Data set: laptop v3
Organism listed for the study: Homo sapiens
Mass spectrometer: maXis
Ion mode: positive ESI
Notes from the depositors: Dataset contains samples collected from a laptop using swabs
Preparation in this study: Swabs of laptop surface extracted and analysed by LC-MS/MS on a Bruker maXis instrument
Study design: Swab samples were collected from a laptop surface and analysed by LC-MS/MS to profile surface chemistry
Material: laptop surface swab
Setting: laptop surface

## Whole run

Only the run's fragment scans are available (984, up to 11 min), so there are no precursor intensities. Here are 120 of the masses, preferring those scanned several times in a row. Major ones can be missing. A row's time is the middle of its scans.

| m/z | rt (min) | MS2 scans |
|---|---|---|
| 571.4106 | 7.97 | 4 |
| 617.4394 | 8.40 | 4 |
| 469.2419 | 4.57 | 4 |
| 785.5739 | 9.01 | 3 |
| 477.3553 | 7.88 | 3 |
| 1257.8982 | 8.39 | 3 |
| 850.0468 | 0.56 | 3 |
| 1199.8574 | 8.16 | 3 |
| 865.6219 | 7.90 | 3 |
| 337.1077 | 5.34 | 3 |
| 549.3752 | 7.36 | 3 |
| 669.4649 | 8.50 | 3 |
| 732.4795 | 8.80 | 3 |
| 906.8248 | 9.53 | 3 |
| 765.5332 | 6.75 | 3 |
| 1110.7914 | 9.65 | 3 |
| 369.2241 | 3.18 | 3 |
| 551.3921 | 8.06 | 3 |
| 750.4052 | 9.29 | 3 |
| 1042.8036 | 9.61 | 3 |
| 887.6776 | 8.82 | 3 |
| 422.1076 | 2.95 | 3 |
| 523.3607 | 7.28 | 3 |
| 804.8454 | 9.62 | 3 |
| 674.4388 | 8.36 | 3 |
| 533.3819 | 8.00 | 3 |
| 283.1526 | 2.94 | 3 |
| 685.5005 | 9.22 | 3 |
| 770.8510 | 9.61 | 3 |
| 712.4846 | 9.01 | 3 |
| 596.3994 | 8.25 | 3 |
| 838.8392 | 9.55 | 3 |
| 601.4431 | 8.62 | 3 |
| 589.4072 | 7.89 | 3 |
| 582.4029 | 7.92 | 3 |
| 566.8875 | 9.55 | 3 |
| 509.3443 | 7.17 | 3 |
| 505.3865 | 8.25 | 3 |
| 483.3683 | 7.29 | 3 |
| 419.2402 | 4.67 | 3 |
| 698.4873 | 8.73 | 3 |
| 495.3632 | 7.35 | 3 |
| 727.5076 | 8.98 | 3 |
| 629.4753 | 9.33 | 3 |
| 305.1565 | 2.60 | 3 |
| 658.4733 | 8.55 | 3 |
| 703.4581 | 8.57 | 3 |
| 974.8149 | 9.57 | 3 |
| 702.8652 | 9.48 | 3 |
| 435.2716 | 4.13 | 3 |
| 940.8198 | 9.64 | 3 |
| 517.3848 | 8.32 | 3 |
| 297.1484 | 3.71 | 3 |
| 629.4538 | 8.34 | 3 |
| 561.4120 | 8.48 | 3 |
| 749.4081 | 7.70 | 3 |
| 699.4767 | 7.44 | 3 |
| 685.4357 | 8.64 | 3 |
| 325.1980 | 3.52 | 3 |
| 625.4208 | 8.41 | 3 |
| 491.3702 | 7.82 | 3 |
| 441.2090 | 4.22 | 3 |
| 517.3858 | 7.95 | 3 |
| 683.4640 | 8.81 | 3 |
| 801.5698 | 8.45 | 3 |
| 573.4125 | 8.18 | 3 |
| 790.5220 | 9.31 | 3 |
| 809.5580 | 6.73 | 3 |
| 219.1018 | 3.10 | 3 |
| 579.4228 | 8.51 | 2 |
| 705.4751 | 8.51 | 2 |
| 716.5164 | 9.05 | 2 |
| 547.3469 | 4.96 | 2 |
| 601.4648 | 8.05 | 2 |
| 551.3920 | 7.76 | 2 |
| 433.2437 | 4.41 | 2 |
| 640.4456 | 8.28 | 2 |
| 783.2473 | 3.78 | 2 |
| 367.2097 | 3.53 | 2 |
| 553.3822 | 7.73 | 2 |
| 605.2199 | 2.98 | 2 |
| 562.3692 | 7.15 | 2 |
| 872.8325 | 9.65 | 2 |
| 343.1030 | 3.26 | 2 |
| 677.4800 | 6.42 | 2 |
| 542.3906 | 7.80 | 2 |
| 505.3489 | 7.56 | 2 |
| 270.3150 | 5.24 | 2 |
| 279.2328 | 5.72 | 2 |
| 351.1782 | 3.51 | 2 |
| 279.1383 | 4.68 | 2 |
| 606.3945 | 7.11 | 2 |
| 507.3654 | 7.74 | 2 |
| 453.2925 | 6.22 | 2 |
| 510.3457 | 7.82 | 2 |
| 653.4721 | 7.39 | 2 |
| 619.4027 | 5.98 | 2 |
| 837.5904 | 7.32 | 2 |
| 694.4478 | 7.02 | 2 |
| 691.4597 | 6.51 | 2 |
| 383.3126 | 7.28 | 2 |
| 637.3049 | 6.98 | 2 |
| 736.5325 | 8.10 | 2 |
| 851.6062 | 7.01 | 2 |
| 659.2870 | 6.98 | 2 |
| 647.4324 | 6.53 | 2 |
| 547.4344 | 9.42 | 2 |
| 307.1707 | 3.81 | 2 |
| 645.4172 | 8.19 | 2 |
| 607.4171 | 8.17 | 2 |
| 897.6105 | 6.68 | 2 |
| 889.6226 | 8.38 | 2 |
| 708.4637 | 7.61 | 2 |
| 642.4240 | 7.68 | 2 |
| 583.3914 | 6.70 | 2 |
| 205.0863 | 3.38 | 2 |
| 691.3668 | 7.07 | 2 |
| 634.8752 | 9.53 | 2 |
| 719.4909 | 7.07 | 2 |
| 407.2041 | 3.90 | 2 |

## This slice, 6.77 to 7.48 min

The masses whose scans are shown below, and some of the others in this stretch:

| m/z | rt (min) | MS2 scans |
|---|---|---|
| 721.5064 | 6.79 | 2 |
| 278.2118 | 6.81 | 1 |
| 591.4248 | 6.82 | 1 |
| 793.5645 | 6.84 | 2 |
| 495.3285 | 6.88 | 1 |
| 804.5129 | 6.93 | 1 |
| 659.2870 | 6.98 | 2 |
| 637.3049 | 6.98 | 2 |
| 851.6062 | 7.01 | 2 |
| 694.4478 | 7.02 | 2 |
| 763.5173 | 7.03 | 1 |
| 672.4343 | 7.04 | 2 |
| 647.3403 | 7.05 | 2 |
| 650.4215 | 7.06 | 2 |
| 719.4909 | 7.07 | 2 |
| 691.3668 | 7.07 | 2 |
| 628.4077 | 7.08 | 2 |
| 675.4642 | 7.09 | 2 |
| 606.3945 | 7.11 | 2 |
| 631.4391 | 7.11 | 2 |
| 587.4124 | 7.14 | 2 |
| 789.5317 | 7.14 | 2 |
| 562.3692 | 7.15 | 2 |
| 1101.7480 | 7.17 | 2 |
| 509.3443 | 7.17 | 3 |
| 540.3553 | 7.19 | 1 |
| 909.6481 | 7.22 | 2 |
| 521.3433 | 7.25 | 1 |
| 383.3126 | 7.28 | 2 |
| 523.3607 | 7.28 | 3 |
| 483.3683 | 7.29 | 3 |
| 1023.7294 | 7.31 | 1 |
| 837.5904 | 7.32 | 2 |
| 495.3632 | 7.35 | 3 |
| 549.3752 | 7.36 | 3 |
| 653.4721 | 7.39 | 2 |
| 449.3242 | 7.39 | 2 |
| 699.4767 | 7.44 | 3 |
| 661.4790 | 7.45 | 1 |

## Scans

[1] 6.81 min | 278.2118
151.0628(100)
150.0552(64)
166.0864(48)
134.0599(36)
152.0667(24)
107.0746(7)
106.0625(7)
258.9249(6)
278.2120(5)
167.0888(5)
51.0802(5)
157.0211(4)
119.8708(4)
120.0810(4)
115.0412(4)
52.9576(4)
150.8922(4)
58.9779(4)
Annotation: [M+H]+ of C17H27NO2, probably 2-Ethylhexyl 4-(dimethylamino)benzoate, CCCCC(CC)COC(=O)c1ccc(N(C)C)cc1. Likely class: Benzene and substituted derivatives.
Candidates for C17H27NO2 [M+H]+, with the chance of each: 2-Ethylhexyl 4-(dimethylamino)benzoate, CCCCC(CC)COC(=O)c1ccc(N(C)C)cc1 87% | none of these 13%
Assigned peaks: m/z 120.0810 C8H10N+ (*c1ccc(N(C)C)cc1) | m/z 134.0599 C8H8NO+ | m/z 150.0552 C8H8NO2+ | m/z 151.0628 C8H9NO2+• | m/z 166.0864 C9H12NO2+ (*OC(=O)c1ccc(N(C)C)cc1) | m/z 278.2120 C17H28NO2+ precursor

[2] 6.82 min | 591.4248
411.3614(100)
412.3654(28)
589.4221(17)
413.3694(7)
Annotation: C35H59O7+; most likely C35H58O7 as [M+H]+. No structure assigned.
Candidates for C35H58O7 [M+H]+, with the chance of each: CCC(CCC(C)C1CCC2C3C(=O)C=C4CC(OC5OC(CO)C(O)C(O)C5O)CCC4(C)C3CCC12C)C(C)C 47% | none of these 53%
Assigned peaks: m/z 411.3614 C29H47O+

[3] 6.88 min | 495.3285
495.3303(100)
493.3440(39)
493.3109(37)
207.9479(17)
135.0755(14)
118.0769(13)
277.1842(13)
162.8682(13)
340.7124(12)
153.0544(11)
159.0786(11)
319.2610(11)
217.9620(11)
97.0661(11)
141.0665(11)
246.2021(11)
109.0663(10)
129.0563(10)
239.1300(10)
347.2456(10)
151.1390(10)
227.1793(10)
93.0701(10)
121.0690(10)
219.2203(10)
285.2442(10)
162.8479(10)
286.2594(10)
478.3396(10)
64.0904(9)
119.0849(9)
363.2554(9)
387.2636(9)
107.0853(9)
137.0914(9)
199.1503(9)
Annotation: Low-mass fragments fit 119.0849 C9H11+, 107.0853 C8H11+, 93.0701 C7H9+. Formula: undetermined. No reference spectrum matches.

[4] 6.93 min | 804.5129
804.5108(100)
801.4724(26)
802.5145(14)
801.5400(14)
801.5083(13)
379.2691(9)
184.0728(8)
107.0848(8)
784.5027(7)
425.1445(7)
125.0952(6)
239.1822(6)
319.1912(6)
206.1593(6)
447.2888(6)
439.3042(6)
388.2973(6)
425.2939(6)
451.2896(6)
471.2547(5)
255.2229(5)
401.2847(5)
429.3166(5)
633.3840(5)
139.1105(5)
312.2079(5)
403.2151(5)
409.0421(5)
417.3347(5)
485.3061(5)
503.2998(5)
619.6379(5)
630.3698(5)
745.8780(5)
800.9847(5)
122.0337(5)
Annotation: Neutral losses: HF to 784.5027. Low-mass fragments fit 107.0848 C8H11+. Formula: undetermined. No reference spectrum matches.

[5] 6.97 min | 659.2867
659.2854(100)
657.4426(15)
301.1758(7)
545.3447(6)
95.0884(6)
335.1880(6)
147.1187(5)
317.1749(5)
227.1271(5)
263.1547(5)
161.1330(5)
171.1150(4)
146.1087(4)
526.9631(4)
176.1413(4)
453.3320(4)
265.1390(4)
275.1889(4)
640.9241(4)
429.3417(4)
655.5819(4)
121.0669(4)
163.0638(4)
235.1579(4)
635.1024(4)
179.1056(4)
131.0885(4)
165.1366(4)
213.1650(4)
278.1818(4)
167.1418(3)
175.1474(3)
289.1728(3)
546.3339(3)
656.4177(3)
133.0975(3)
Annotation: Best ion formula, uncertain: C33H50NaO8P2+. Another ion of the same compound would help confirm this.

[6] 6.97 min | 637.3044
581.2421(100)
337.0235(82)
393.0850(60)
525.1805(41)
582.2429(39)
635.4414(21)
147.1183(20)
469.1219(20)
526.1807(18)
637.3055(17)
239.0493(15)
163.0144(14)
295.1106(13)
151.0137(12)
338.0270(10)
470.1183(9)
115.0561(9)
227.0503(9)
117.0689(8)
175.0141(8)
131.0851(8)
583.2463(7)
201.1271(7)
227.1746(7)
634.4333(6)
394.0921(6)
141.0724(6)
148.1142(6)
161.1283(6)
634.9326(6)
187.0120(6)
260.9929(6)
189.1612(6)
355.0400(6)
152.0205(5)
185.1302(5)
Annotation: Best ion formula, uncertain: C33H51O8P2+.
Candidates for C33H50O8P2 [M+H]+, with the chance of each: CC(C)(C)c1ccc(OP2(=O)OCC3(CO2)COP(=O)(Oc2ccc(C(C)(C)C)cc2C(C)(C)C)OC3)c(C(C)(C)C)c1 47% | none of these 53%
Assigned peaks: m/z 117.0689 C9H9+ | m/z 131.0851 C10H11+ | m/z 163.0144 C5H8O4P+ | m/z 201.1271 C14H17O+ | m/z 337.0235 C11H15O8P2+ | m/z 393.0850 C15H23O8P2+ | m/z 525.1805 C25H35O8P2+ | m/z 581.2421 C29H43O8P2+ (C4H8 lost) | m/z 637.3055 C33H51O8P2+ precursor

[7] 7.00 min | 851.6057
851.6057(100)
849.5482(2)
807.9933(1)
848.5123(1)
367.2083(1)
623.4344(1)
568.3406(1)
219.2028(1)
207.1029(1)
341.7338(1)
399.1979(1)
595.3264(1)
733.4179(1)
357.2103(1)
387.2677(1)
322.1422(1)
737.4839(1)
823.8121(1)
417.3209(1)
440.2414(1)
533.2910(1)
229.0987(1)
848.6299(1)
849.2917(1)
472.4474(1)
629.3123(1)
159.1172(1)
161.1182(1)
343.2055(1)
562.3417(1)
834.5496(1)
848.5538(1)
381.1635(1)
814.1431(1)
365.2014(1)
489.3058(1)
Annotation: Low-mass fragments fit 161.1182 C8H17O3+, 159.1172 C12H15+. Formula: undetermined. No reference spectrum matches.

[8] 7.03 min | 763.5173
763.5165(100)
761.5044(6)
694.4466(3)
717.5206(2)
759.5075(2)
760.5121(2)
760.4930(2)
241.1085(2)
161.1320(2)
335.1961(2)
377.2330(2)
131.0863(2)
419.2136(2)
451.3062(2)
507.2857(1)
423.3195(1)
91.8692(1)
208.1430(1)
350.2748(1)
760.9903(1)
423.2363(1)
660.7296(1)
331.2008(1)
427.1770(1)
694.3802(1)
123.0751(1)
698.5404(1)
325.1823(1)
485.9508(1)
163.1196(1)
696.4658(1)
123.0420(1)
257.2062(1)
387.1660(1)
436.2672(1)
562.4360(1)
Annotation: Low-mass fragments fit 161.1320 C12H17+, 131.0863 C10H11+. Formula: undetermined. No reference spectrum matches.

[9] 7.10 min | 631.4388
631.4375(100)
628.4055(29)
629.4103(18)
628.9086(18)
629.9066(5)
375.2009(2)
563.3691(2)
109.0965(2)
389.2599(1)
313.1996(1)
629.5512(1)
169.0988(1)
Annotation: Best ion formula, uncertain: C32H64NaO10+.

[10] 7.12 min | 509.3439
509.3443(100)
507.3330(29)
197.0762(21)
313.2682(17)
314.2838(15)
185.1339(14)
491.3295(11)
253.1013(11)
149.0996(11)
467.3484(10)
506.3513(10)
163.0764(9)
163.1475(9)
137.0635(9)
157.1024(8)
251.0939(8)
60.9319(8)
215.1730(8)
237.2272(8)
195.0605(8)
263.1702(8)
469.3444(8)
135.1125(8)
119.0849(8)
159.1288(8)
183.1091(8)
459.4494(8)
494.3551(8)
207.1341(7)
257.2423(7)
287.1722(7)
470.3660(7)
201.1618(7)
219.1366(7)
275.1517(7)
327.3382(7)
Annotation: Low-mass fragments fit 163.1475 C12H19+, 135.1125 C5H15N2O2+, 119.0849 C9H11+. Formula: undetermined. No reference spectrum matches.

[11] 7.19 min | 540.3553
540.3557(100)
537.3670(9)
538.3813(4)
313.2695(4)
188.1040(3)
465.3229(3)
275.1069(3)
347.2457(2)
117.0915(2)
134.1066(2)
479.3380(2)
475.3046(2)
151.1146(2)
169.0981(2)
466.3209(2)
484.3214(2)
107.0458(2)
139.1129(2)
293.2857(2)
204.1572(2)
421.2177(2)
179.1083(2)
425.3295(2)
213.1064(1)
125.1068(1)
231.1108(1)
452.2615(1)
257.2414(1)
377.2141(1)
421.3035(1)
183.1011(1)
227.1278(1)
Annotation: Neutral losses: C2H5NO2 to 465.3229. Low-mass fragments fit 125.1068 C7H13N2+, 117.0915 C6H13O2+. Formula: undetermined. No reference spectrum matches.

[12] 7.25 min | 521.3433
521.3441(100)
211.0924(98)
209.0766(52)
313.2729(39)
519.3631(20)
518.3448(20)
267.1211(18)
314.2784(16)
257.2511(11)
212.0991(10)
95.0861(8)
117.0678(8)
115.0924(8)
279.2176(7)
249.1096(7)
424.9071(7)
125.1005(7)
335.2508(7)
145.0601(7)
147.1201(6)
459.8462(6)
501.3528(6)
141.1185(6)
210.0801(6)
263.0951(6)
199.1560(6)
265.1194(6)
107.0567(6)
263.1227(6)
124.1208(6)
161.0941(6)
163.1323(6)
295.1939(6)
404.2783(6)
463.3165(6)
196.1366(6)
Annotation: Low-mass fragments fit 163.1323 C8H19O3+, 145.0601 C5H9N2O3+, 95.0861 C7H11+. Formula: undetermined. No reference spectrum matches.

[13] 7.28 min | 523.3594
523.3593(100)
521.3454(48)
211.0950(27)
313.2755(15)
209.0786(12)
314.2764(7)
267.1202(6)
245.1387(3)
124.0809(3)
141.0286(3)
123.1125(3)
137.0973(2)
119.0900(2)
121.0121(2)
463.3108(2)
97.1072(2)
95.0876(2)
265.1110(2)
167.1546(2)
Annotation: The ion is C28H52NaO7+. Likely class: Glycerolipids.
Assigned peaks: m/z 121.0121 C3H5O5+ | m/z 209.0786 C9H14NaO4+ | m/z 245.1387 C12H21O5+ | m/z 267.1202 C12H20NaO5+ | m/z 313.2755 C19H37O3+ | m/z 523.3593 C28H52NaO7+ precursor

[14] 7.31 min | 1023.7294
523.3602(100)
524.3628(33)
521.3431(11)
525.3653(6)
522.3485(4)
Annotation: Best ion formula, uncertain: C56H104NaO14+. Much of the strong signal is not assigned to this ion.

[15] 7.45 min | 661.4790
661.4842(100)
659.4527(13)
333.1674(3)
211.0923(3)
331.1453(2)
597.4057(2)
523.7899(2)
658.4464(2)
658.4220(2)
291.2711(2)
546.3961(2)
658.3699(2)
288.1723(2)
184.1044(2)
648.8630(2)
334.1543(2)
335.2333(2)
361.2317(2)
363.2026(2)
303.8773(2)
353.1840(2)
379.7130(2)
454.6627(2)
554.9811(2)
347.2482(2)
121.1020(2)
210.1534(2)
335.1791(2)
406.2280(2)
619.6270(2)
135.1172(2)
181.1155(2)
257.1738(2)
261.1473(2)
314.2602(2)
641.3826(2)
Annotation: Low-mass fragments fit 135.1172 C10H15+, 121.1020 C9H13+. Formula: undetermined. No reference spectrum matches.

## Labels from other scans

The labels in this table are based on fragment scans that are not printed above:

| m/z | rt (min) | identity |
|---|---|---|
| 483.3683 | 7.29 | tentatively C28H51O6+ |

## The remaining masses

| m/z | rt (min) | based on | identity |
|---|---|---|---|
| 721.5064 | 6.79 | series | likely a PEG-type polymer or detergent, in a series with steps of C2H4O |
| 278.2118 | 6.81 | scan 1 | likely 2-Ethylhexyl 4-(dimethylamino)benzoate, C17H27NO2 [M+H]+ |
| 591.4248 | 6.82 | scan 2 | probably C35H58O7 [M+H]+ |
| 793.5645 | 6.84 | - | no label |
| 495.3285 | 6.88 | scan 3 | no label |
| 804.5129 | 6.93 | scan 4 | no label |
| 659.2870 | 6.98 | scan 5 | tentatively C33H50NaO8P2+ |
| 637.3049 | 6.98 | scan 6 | tentatively C33H51O8P2+ |
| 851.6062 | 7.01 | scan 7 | no label |
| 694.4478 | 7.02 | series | likely a PEG-type polymer or detergent, in a series with steps of C2H4O |
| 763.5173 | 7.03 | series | likely a PEG-type polymer or detergent, in a series with steps of C2H4O |
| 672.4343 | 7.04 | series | likely a PEG-type polymer or detergent, in a series with steps of C2H4O |
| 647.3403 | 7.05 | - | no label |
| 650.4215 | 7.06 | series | likely a PEG-type polymer or detergent, in a series with steps of C2H4O |
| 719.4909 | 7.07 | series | likely a PEG-type polymer or detergent, in a series with steps of C2H4O |
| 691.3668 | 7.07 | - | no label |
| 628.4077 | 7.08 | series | likely a PEG-type polymer or detergent, in a series with steps of C2H4O |
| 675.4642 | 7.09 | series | likely a PEG-type polymer or detergent, in a series with steps of C2H4O |
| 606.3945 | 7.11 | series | likely a PEG-type polymer or detergent, in a series with steps of C2H4O |
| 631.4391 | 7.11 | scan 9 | tentatively C32H64NaO10+, in a PEG-type series, so probably a contaminant |
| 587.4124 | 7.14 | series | likely a PEG-type polymer or detergent, in a series with steps of C2H4O |
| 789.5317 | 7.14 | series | likely a PEG-type polymer or detergent, in a series with steps of C2H4O |
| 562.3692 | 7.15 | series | likely a PEG-type polymer or detergent, in a series with steps of C2H4O |
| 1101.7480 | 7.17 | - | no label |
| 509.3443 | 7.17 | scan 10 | no label |
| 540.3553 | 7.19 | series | likely a PEG-type polymer or detergent, in a series with steps of C2H4O |
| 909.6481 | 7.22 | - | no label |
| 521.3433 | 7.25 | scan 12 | no label |
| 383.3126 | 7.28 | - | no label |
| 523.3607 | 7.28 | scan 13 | C28H52NaO7+ |
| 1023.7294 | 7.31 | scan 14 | tentatively C56H104NaO14+ (the spectrum may be mixed) |
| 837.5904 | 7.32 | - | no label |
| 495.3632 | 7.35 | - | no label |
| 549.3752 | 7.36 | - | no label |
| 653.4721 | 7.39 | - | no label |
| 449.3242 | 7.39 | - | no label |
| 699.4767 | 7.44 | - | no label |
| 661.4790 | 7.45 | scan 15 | no label |